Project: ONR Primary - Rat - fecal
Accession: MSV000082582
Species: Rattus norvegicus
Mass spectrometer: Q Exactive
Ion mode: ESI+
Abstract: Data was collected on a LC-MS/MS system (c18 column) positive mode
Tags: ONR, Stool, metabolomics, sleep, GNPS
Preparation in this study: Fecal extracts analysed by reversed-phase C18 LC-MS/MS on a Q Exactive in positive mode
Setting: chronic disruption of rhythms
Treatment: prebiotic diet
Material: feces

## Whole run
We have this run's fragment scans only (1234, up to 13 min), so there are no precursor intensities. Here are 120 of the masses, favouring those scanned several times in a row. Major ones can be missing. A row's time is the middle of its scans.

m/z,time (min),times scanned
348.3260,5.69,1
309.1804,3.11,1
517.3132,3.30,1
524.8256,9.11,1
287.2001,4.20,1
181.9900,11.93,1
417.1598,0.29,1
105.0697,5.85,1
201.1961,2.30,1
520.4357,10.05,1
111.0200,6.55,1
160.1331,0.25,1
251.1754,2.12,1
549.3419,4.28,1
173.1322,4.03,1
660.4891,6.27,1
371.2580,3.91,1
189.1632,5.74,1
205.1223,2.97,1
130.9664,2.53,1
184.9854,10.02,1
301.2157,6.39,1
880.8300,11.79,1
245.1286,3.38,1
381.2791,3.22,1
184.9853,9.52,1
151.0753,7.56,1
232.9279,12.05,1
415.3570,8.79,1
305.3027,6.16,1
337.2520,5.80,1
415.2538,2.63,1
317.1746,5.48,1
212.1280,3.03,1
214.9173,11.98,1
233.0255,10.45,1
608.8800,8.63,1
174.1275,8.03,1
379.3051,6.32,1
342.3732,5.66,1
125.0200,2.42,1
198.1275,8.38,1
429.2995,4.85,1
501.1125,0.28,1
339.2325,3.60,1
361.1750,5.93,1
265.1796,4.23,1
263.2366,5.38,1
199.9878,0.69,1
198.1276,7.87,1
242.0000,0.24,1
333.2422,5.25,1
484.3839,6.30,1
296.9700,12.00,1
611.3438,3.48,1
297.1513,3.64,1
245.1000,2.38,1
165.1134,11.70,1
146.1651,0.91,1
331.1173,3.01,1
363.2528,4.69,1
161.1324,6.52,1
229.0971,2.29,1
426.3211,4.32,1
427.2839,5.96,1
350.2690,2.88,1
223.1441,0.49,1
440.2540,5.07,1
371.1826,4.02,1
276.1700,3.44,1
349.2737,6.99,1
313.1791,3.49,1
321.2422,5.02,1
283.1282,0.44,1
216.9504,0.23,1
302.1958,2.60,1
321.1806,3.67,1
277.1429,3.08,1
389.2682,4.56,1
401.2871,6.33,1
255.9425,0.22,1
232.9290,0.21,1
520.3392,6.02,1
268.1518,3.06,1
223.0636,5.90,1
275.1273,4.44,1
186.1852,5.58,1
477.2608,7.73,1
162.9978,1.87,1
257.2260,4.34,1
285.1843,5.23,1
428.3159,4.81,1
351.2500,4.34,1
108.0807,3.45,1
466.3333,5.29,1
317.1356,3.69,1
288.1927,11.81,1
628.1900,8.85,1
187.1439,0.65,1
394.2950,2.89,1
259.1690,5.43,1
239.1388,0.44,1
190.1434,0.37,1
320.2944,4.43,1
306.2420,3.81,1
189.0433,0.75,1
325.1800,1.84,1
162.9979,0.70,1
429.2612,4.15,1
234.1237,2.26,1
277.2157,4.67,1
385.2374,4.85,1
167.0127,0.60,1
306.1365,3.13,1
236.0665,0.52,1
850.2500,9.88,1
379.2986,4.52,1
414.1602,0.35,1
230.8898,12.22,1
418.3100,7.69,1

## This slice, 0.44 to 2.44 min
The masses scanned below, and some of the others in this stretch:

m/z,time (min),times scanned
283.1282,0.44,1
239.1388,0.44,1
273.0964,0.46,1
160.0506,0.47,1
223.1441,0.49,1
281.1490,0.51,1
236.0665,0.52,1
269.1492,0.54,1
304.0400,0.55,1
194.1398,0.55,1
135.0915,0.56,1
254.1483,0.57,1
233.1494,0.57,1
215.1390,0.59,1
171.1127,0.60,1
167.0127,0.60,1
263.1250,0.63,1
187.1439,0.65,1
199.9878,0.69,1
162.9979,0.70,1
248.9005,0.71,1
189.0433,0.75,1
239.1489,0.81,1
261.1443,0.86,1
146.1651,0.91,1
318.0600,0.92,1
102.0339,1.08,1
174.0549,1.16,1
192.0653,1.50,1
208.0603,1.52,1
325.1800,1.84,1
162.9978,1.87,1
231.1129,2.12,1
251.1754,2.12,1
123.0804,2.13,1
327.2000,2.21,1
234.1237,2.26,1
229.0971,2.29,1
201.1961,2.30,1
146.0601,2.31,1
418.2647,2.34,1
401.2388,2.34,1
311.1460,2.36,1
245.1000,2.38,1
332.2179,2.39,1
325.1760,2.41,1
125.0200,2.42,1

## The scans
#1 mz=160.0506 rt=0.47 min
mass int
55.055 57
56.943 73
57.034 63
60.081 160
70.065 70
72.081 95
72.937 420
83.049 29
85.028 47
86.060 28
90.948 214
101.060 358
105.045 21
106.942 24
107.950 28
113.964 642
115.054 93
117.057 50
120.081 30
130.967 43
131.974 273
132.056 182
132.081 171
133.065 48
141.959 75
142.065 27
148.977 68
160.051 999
Neutral losses: CO to 132.056. Small ions: 132.056 C7H6N3+, 115.054 C9H7+, 85.028 C4H5O2+, 72.081 C4H10N+, 70.065 C4H8N+, 57.034 C3H5O+, 55.055 C4H7+. No confident formula. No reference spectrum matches.

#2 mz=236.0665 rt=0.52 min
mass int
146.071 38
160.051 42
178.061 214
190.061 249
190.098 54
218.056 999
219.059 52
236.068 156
C10H10N3O4+; most likely C10H9N3O4 as [M+H]+. No structure assigned.
Peaks: m/z 160.051 C8H6N3O+ (C2H4O3 lost); m/z 178.061 C8H8N3O2+ (C2H2O2 lost); m/z 190.061 C9H8N3O2+ (CH2O2 lost); m/z 218.056 C10H8N3O3+ (H2O lost); m/z 236.068 precursor

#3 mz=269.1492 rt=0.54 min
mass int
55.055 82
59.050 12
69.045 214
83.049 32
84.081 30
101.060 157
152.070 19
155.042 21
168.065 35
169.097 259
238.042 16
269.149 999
Tentative composition C13H21N2O4+. This ion alone may not settle the call.
Peaks: m/z 55.055 C4H7+; m/z 59.050 C3H7O+; m/z 69.045 C3H5N2+; m/z 83.049 C5H7O+; m/z 84.081 C5H10N+; m/z 101.060 C5H9O2+; m/z 152.070 C8H10NO2+; m/z 168.065 C8H10NO3+; m/z 169.097 C8H13N2O2+; m/z 269.149 precursor

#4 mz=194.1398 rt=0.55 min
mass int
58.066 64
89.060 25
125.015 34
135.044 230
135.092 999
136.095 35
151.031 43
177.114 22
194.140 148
C9H16N5+; most likely C9H15N5 as [M+H]+. No structure assigned.
Peaks: m/z 58.066 C3H8N+; m/z 135.092 C8H11N2+ (CH5N3 lost); m/z 194.140 precursor

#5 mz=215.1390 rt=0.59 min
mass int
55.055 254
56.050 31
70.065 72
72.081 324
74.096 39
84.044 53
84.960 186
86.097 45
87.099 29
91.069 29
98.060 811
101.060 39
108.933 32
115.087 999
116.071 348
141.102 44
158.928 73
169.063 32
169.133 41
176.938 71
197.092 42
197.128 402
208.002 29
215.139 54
Composition C10H19N2O3+; not identified further.
Peaks: m/z 55.055 C4H7+; m/z 70.065 C4H8N+; m/z 72.081 C4H10N+; m/z 84.044 C4H6NO+; m/z 86.097 C5H12N+; m/z 98.060 C5H8NO+; m/z 115.087 C5H11N2O+; m/z 116.071 C5H10NO2+ (C5H9NO lost); m/z 141.102 C7H13N2O+ (C3H6O2 lost); m/z 169.133 C9H17N2O+ (CH2O2 lost); m/z 197.128 C10H17N2O2+ (H2O lost); m/z 215.139 precursor

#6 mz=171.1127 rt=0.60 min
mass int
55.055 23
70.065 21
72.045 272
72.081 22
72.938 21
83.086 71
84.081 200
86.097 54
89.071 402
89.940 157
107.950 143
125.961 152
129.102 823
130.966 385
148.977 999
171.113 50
C8H15N2O2+; most likely C8H14N2O2 as [M+H]+. No structure assigned.

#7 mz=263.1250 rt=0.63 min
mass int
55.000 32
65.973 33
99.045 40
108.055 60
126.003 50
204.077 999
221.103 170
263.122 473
No confident formula. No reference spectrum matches.

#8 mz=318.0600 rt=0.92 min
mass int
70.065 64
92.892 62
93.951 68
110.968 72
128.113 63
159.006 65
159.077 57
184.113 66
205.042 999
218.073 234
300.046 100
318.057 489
Small ions: 159.077 C6H11N2O3+, 70.065 C4H8N+. No confident formula. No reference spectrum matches.

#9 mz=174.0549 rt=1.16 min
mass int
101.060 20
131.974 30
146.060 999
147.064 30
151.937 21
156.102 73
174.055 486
C10H8NO2+; most likely C10H7NO2 as [M+H]+. No structure assigned.
Possible structures for C10H7NO2 [M+H]+ (probability): 2-quinolinecarboxylic acid, O=C(O)c1ccc2ccccc2n1, p=0.47; other, p=0.53
Peaks: m/z 146.060 C9H8NO+ (CO lost); m/z 174.055 precursor

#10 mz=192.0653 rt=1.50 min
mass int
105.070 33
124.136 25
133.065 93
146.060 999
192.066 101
C10H10NO3+; most likely C10H9NO3 as [M+H]+. No structure assigned.
Possible structures for C10H9NO3 [M+H]+ (probability): 5-hydroxyindole-3-acetic acid, O=C(O)Cc1c[nH]c2ccc(O)cc12, p=0.27; other, p=0.73
Peaks: m/z 133.065 C9H9O+ (CHNO2 lost); m/z 146.060 C9H8NO+ (CH2O2 lost); m/z 192.066 precursor

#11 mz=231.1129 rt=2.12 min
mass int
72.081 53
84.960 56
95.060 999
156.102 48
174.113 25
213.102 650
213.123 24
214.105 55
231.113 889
C13H15N2O2+; most likely C13H14N2O2 as [M+H]+. No structure assigned.
Peaks: m/z 72.081 C4H10N+; m/z 95.060 C5H7N2+; m/z 213.102 C13H13N2O+ (H2O lost); m/z 231.113 precursor

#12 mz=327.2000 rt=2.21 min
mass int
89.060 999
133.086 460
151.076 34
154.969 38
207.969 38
heptaethylene glycol, OCCOCCOCCOCCOCCOCCOCCO; C14H30O8, [M+H]+. No standard was run.
Possible structures for C14H30O8 [M+H]+ (probability): heptaethylene glycol, OCCOCCOCCOCCOCCOCCOCCO, p=0.90; other, p=0.10
Peaks: m/z 89.060 C4H9O2+; m/z 133.086 C6H13O3+

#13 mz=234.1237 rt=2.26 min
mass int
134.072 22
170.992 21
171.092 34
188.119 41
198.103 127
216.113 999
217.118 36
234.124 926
Tentative composition C12H16N3O2+.
Peaks: m/z 188.119 C11H14N3+ (CH2O2 lost); m/z 198.103 C12H12N3+ (2 H2O lost); m/z 216.113 C12H14N3O+ (H2O lost); m/z 234.124 precursor

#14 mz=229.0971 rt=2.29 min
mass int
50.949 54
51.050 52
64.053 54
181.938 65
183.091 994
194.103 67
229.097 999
C13H13N2O2+; most likely C13H12N2O2 as [M+H]+. No structure assigned.
Peaks: m/z 183.091 C12H11N2+ (CH2O2 lost); m/z 229.097 precursor

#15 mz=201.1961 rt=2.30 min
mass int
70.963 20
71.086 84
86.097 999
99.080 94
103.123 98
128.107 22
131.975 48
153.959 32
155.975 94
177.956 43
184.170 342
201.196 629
C11H24N2O, [M+H]+, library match (level 2). SMILES CCCCCC(=O)NCCCCCN.
Peaks: m/z 71.086 C5H11+; m/z 86.097 C5H12N+; m/z 99.080 C6H11O+; m/z 103.123 C5H15N2+ (C6H10O lost); m/z 128.107 C7H14NO+ (C4H11N lost); m/z 184.170 C11H22NO+ (NH3 lost); m/z 201.196 precursor

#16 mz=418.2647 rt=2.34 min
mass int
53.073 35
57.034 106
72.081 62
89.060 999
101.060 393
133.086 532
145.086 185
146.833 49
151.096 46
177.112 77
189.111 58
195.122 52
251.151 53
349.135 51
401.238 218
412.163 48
C17H40NO10+; most likely C17H36O10 as [M+NH4]+. No structure assigned. Class: Glycerolipids.
Possible structures for C17H36O10 [M+NH4]+ (probability): OCCOCCOCCOCCOCCOCC(O)COCCOCCO (in silico), p=0.08; OCCOCCOCCOCCOCC(O)COCCOCCOCCO (in silico), p=0.07; other, p=0.85
Peaks: m/z 57.034 C3H5O+; m/z 89.060 C4H9O2+; m/z 101.060 C5H9O2+; m/z 133.086 C6H13O3+; m/z 145.086 C7H13O3+; m/z 151.096 C6H15O4+; m/z 177.112 C8H17O4+; m/z 189.111 C9H17O4+; m/z 195.122 C8H19O5+; m/z 401.238 C17H37O10+ (NH3 lost)

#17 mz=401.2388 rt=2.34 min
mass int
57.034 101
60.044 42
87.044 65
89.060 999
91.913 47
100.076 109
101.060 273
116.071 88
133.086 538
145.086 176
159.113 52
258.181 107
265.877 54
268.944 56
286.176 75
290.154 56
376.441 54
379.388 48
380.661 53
Comes out with scan 16, and the two masses fit one molecule, C17H36O10, as [M+NH4]+ there and [M+H]+ here. Going by this scan only: C18H33N4O6+; most likely C18H32N4O6 as [M+H]+. No structure assigned.
Possible structures for C18H32N4O6 [M+H]+ (probability): CC(C)C(NC(=O)C(N)CO)C(=O)NC(C(=O)N1CCCC1C(=O)O)C(C)C (in silico), p=0.07; CC(C)C(N)C(=O)NC(CO)C(=O)NC(C(=O)N1CCCC1C(=O)O)C(C)C (in silico), p=0.04; other, p=0.89
Peaks: m/z 57.034 C3H5O+; m/z 60.044 C2H6NO+; m/z 87.044 C4H7O2+; m/z 89.060 C4H9O2+; m/z 100.076 C5H10NO+; m/z 101.060 C5H9O2+; m/z 116.071 C5H10NO2+; m/z 133.086 C6H13O3+; m/z 145.086 C7H13O3+; m/z 159.113 C7H15N2O2+; m/z 258.181 C12H24N3O3+; m/z 286.176 C13H24N3O4+

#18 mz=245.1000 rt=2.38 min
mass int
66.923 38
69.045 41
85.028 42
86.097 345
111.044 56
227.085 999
Tentative composition C14H14NO3+. The selected precursor is its M+1 isotope peak.

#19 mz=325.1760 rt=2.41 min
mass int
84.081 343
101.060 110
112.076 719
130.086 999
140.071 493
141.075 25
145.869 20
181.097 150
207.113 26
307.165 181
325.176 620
Tentative composition C16H25N2O5+.
Peaks: m/z 84.081 C5H10N+; m/z 101.060 C5H9O2+; m/z 112.076 C6H10NO+; m/z 130.086 C6H12NO2+; m/z 140.071 C7H10NO2+; m/z 181.097 C9H13N2O2+; m/z 307.165 C16H23N2O4+ (H2O lost); m/z 325.176 precursor

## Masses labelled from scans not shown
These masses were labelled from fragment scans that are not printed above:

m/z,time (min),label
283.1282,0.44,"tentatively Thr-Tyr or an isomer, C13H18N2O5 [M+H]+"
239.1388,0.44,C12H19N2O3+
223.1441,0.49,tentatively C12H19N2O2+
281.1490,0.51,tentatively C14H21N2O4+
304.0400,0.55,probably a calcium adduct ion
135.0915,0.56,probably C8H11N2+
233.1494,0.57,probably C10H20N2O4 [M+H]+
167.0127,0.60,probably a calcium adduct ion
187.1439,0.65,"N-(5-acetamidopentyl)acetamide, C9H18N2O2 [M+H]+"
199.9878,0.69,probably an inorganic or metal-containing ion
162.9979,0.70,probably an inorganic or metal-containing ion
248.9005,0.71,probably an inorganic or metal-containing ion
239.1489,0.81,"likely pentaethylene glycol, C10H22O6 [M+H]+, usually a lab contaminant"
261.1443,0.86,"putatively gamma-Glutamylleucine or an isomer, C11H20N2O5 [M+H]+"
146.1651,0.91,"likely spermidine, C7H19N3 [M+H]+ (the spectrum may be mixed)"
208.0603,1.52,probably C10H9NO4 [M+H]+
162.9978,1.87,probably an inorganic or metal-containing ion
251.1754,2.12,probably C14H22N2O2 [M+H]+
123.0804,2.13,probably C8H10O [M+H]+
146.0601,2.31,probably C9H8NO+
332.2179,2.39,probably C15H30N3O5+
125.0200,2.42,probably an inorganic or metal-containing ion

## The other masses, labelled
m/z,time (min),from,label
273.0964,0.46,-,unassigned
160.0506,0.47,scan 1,unassigned
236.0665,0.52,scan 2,probably C10H9N3O4 [M+H]+
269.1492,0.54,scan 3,tentatively C13H21N2O4+
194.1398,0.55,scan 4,probably C9H15N5 [M+H]+
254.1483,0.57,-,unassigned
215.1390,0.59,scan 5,C10H19N2O3+
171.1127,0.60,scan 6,probably C8H14N2O2 [M+H]+
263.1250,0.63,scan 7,unassigned
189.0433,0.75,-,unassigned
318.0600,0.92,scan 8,unassigned
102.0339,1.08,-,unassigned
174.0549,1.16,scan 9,probably C10H7NO2 [M+H]+
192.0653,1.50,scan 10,probably C10H9NO3 [M+H]+
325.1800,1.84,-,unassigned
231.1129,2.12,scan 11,probably C13H14N2O2 [M+H]+
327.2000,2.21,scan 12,"heptaethylene glycol, C14H30O8 [M+H]+, usually a lab contaminant"
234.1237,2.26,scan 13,tentatively C12H16N3O2+
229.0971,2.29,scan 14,probably C13H12N2O2 [M+H]+
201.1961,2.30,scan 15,"putatively CCCCCC(=O)NCCCCCN, C11H24N2O [M+H]+"
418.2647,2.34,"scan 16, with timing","probably C17H36O10 [M+NH4]+, though it may just be [M+NH4]+ of the molecule that gives 401.2388 (C18H32N4O6)"
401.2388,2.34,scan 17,probably C18H32N4O6 [M+H]+
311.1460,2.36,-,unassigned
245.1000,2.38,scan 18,perhaps an isotope peak of C14H14NO3+
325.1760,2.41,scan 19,tentatively C16H25N2O5+